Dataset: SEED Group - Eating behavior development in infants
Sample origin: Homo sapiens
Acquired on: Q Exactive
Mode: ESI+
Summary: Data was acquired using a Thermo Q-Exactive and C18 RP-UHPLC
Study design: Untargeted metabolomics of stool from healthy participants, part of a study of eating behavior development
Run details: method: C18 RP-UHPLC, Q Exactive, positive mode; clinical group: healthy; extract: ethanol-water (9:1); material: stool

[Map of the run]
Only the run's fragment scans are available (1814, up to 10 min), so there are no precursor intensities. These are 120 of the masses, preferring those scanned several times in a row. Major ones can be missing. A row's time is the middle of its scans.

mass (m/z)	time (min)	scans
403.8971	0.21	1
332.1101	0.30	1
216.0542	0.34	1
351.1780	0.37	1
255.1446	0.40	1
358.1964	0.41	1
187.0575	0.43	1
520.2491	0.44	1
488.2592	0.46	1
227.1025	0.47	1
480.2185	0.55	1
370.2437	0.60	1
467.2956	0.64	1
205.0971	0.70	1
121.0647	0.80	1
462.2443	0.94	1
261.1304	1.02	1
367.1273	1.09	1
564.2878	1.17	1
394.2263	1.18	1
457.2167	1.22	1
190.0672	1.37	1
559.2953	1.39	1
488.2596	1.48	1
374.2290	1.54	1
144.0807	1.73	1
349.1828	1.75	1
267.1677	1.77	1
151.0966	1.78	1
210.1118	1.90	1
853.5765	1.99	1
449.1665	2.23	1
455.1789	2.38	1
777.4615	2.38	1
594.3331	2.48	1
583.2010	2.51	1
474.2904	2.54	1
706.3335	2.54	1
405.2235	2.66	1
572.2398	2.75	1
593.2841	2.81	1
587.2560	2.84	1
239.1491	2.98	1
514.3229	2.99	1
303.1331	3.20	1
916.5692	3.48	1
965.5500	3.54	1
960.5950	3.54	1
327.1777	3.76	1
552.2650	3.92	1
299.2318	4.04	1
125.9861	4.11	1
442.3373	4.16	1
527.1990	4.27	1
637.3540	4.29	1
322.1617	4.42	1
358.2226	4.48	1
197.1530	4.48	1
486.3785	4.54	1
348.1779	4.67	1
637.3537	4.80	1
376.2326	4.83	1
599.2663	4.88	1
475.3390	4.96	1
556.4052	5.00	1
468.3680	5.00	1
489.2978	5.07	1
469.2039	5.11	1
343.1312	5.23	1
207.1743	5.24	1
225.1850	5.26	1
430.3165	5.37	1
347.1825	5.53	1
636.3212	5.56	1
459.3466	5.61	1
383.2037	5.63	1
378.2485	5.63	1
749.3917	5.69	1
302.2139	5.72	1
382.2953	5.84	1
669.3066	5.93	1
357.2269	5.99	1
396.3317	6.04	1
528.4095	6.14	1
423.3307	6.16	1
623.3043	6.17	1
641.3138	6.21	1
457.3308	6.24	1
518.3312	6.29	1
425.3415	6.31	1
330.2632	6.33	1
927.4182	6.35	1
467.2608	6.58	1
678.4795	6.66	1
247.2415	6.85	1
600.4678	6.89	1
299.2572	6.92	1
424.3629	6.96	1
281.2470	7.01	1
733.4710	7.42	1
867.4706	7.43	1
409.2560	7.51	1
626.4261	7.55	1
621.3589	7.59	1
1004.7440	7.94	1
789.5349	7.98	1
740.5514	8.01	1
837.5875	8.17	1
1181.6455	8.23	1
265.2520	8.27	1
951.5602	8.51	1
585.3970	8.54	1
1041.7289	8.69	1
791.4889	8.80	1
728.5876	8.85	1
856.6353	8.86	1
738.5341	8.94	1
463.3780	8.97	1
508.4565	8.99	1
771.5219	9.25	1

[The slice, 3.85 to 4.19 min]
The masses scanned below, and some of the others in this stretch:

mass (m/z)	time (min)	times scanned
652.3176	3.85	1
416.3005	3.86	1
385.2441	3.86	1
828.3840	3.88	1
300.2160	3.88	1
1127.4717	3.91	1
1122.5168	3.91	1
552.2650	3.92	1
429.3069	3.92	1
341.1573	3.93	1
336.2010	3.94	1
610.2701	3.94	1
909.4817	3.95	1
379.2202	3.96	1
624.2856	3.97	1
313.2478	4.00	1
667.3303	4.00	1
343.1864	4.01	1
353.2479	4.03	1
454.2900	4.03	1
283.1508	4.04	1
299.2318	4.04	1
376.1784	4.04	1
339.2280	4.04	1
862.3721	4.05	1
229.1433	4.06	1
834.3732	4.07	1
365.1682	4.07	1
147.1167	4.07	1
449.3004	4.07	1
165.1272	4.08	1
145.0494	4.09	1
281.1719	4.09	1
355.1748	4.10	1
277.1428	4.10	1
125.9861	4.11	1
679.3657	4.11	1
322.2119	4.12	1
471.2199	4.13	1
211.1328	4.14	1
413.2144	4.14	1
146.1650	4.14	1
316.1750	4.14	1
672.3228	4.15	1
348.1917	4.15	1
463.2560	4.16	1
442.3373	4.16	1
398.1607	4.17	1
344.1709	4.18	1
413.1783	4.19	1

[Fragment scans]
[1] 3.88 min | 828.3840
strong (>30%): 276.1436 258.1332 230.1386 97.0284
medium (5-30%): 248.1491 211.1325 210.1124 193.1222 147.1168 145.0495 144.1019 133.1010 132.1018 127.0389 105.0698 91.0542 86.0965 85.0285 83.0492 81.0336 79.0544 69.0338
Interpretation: Tentative composition C36H62NO20+.

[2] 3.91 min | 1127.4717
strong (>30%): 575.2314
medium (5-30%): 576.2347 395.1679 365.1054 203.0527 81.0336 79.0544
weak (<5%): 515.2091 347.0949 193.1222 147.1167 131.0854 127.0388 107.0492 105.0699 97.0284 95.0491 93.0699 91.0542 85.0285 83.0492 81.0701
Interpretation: Small ions: 81.0336 C5H5O+, 79.0544 C6H7+.

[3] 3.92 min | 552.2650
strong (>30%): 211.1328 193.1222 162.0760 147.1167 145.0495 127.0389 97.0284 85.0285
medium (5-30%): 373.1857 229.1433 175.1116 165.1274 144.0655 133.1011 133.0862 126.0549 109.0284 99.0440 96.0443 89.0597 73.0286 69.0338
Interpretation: Composition C24H42NO13+; not identified further.

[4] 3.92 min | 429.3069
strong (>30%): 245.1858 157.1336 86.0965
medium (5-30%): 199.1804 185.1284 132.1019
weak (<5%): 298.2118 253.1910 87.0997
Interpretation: Likely formula C21H40N4O5 ([M+H]+, ion C21H41N4O5+). Class: Polypeptides.

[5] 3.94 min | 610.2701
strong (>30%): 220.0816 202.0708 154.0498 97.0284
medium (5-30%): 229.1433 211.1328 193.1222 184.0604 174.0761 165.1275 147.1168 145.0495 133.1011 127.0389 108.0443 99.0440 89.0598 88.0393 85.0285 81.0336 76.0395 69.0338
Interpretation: Composition C26H44NO15+; not identified further.

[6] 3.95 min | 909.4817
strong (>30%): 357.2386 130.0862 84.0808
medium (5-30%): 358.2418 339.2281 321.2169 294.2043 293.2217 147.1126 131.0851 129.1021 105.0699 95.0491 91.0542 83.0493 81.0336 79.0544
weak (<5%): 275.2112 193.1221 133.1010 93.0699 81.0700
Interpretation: Small ions: 147.1126 C6H15N2O2+, 130.0862 C6H12NO2+, 129.1021 C6H13N2O+, 84.0808 C5H10N+, 81.0336 C5H5O+. Commonly read as 84.0808 (lysine or pipecolate immonium), though other structures fit.

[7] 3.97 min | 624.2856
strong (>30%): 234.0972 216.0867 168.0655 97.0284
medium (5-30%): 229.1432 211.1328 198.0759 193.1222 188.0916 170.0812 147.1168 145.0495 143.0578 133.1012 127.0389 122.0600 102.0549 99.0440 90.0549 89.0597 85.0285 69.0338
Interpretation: Composition C27H46NO15+; not identified further.

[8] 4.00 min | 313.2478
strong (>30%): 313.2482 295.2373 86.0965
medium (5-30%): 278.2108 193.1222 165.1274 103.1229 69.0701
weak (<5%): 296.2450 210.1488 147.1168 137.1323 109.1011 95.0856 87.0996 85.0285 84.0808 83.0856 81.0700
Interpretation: Composition C17H33N2O3+; not identified further.

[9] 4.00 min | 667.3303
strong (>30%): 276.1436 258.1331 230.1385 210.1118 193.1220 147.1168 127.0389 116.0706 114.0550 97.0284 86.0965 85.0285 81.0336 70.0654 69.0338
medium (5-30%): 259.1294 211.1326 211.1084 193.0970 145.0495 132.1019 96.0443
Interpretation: Small ions: 147.1168 C11H15+, 127.0389 C6H7O3+, 97.0284 C5H5O2+, 85.0285 C4H5O2+, 70.0654 C4H8N+. Commonly read as 70.0654 (proline immonium), though other structures fit.

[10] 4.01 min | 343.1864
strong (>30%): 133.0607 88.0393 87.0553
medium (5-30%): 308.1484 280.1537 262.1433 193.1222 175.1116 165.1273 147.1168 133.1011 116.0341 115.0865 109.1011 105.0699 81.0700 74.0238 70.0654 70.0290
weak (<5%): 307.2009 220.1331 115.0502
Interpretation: Likely formula C16H26N2O6 ([M+H]+, ion C16H27N2O6+). Class: Carboxylic acids and derivatives.

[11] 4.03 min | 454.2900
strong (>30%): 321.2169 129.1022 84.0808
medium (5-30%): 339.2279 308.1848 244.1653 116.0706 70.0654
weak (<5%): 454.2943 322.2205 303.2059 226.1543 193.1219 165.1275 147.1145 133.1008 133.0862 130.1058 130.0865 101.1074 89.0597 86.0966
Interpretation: Likely formula C23H39N3O6 ([M+H]+, ion C23H40N3O6+). Class: Carboxylic acids and derivatives.

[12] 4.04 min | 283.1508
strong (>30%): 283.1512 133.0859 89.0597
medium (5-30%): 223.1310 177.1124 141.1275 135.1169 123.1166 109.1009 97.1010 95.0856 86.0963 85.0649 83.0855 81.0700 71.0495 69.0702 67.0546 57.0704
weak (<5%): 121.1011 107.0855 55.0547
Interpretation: Tentative composition C13H24NaO5+.

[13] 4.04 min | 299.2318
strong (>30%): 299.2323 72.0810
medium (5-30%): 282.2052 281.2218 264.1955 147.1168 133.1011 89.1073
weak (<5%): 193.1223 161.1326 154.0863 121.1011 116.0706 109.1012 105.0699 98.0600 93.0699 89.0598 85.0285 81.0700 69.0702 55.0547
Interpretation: Tentatively the lipid FA 12:2;O2 amide of putrescine (C16H30N2O3, [M+H]+).

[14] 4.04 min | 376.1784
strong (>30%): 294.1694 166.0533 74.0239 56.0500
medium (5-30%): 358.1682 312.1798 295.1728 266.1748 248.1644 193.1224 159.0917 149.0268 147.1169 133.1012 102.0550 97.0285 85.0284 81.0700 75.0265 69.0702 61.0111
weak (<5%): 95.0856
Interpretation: Likely formula C17H29NO6S ([M+H]+, ion C17H30NO6S+). Class: Carboxylic acids and derivatives.

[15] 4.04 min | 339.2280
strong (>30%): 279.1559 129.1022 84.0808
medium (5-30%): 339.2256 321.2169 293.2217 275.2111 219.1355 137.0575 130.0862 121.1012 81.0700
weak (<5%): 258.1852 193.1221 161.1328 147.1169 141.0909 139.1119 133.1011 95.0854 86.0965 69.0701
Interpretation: Composition C18H31N2O4+; not identified further.

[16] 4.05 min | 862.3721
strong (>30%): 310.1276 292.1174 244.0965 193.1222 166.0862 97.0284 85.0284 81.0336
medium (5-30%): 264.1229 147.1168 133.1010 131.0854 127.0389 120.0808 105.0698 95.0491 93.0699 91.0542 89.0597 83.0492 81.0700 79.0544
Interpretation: Small ions: 127.0389 C6H7O3+, 120.0808 C8H10N+, 97.0284 C5H5O2+, 85.0284 C4H5O2+, 81.0336 C5H5O+. Commonly read as 120.0808 (phenylalanine immonium), though other structures fit.

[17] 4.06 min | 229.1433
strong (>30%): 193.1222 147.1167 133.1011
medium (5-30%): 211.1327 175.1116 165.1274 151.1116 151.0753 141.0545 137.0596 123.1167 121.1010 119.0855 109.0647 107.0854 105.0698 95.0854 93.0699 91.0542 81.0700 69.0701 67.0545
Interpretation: Probably FA 12:2;O2, C12H20O4, as [M+H]+.

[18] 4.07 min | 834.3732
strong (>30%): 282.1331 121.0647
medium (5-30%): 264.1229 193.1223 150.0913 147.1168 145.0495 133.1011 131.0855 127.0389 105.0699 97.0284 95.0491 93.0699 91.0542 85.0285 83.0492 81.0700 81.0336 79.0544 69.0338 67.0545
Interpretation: Small ions: 147.1168 C11H15+, 121.0647 C8H9O+, 97.0284 C5H5O2+, 85.0285 C4H5O2+, 81.0336 C5H5O+.

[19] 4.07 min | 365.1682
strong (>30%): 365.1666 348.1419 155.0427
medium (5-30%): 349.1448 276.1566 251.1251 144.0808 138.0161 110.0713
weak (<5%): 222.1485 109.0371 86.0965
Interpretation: Appears at about the same time as scan 10, and together they fit one molecule, C16H26N2O6, as [M+H]+ there and [M+Na]+ here. The ion is then C16H26N2NaO6+.

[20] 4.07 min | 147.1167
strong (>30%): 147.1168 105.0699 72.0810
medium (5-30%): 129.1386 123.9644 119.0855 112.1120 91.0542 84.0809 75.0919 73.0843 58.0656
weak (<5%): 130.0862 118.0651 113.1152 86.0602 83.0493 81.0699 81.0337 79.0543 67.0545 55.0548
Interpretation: Neutral losses: C2H4 to 119.0855, C3H6 to 105.0699, C4H8 to 91.0542. Small ions: 119.0855 C9H11+, 105.0699 C8H9+, 91.0542 C7H7+. Commonly read as 91.0542 (benzyl or tropylium), though other structures fit.

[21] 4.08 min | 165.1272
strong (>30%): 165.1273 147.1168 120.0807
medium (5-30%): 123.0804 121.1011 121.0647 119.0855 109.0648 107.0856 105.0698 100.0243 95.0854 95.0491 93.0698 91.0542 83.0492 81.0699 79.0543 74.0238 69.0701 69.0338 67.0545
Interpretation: Neutral losses: H2O to 147.1168, C2H6O to 119.0855, C4H8 to 109.0648. Small ions: 147.1168 C11H15+, 121.1011 C9H13+, 120.0807 C8H10N+, 105.0698 C8H9+, 81.0699 C6H9+. Commonly read as 120.0807 (phenylalanine immonium), though other structures fit.

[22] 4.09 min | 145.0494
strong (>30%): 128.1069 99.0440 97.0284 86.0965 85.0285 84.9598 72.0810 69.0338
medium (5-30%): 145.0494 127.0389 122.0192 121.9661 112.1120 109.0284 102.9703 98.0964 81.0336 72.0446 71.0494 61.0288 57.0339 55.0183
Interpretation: Neutral losses: CH2O2 to 99.0440, C2H4O2 to 85.0285, CH2O2 + H2O to 81.0336, C2H2O3 to 71.0494. Small ions: 99.0440 C5H7O2+, 97.0284 C5H5O2+, 85.0285 C4H5O2+, 81.0336 C5H5O+, 69.0338 C4H5O+.

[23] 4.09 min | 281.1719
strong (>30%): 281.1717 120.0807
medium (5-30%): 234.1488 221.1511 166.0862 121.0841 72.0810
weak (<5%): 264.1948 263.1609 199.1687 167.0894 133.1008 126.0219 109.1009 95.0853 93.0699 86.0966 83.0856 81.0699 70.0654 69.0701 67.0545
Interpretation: Neutral losses: C2H4O2 to 221.1511. Small ions: 120.0807 C8H10N+, 81.0699 C6H9+, 72.0810 C4H10N+. Commonly read as 120.0807 (phenylalanine immonium), though other structures fit.

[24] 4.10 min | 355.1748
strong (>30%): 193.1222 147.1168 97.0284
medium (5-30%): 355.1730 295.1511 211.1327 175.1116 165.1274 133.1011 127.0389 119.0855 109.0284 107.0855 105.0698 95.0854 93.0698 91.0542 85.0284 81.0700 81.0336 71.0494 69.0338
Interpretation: Composition C18H27O7+; not identified further.

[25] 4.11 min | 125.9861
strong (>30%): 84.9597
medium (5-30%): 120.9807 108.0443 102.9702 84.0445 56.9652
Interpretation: Reads as calcium adduct ion (CaC3H4NO2+).

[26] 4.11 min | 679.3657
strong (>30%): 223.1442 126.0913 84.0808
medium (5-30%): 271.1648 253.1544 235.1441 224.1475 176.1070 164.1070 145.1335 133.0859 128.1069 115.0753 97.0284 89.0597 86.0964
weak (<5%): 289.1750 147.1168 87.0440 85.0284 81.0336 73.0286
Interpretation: Candidate ion formulas, none certain: C31H55N2O14+ 0.09. Small ions: 164.1070 C10H14NO+, 145.1335 C7H17N2O+, 126.0913 C7H12NO+, 89.0597 C4H9O2+, 84.0808 C5H10N+. Commonly read as 84.0808 (lysine or pipecolate immonium), though other structures fit.

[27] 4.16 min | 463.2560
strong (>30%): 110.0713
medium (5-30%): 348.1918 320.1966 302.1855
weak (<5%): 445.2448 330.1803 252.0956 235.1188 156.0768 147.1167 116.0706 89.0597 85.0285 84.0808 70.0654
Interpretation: Likely formula C23H34N4O6 ([M+H]+, ion C23H35N4O6+). Class: Carboxylic acids and derivatives.

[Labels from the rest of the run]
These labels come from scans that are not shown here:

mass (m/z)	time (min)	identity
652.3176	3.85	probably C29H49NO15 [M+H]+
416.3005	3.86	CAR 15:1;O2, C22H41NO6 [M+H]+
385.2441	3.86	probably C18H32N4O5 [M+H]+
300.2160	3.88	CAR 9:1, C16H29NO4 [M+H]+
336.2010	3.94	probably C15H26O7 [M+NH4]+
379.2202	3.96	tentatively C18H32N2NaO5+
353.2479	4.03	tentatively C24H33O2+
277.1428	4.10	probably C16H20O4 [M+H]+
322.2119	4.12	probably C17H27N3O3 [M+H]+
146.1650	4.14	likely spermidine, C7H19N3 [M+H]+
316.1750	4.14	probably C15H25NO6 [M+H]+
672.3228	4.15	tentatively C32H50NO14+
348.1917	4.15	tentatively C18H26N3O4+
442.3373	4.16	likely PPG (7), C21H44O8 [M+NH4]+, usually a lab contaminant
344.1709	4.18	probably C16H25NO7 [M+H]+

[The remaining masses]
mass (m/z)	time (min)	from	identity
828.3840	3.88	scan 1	tentatively C36H62NO20+
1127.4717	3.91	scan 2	not assigned
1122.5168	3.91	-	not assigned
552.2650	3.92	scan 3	C24H42NO13+
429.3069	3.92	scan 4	probably C21H40N4O5 [M+H]+
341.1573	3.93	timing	probably [M+Na]+ of the molecule that gives 336.2010 (C15H26O7)
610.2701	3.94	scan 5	C26H44NO15+
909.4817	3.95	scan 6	not assigned
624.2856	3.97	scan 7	C27H46NO15+
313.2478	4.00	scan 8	C17H33N2O3+
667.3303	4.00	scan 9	not assigned
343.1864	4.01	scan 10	probably C16H26N2O6 [M+H]+
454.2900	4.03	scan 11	probably C23H39N3O6 [M+H]+
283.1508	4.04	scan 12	tentatively C13H24NaO5+
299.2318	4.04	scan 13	tentatively FA 12:2;O2 amide of putrescine, C16H30N2O3 [M+H]+
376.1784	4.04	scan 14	probably C17H29NO6S [M+H]+
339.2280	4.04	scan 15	C18H31N2O4+
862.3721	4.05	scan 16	not assigned
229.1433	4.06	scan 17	likely FA 12:2;O2, C12H20O4 [M+H]+
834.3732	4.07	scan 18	not assigned
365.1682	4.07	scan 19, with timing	probably [M+Na]+ of the molecule that gives 343.1864 (C16H26N2O6)
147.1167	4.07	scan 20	not assigned
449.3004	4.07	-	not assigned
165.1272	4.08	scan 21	not assigned
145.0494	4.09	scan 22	not assigned
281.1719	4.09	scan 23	not assigned
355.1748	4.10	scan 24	C18H27O7+
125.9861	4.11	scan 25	probably a calcium adduct ion
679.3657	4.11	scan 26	not assigned
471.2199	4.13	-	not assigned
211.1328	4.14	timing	probably [M+H-H2O]+ of the molecule that gives 229.1433 (likely FA 12:2;O2)
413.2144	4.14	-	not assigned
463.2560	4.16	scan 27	probably C23H34N4O6 [M+H]+
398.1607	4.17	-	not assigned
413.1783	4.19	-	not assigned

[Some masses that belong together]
- At 3.94 min, 2 masses probably come from one molecule, C15H26O7: 336.2010 [M+NH4]+ and 341.1573 [M+Na]+.
- At 4.01 min, 2 masses probably come from one molecule, C16H26N2O6: 343.1864 [M+H]+ and 365.1682 [M+Na]+.
- At 4.06 min, 2 masses probably come from one molecule, likely FA 12:2;O2 (C12H20O4): 229.1433 [M+H]+ and 211.1328 [M+H-H2O]+.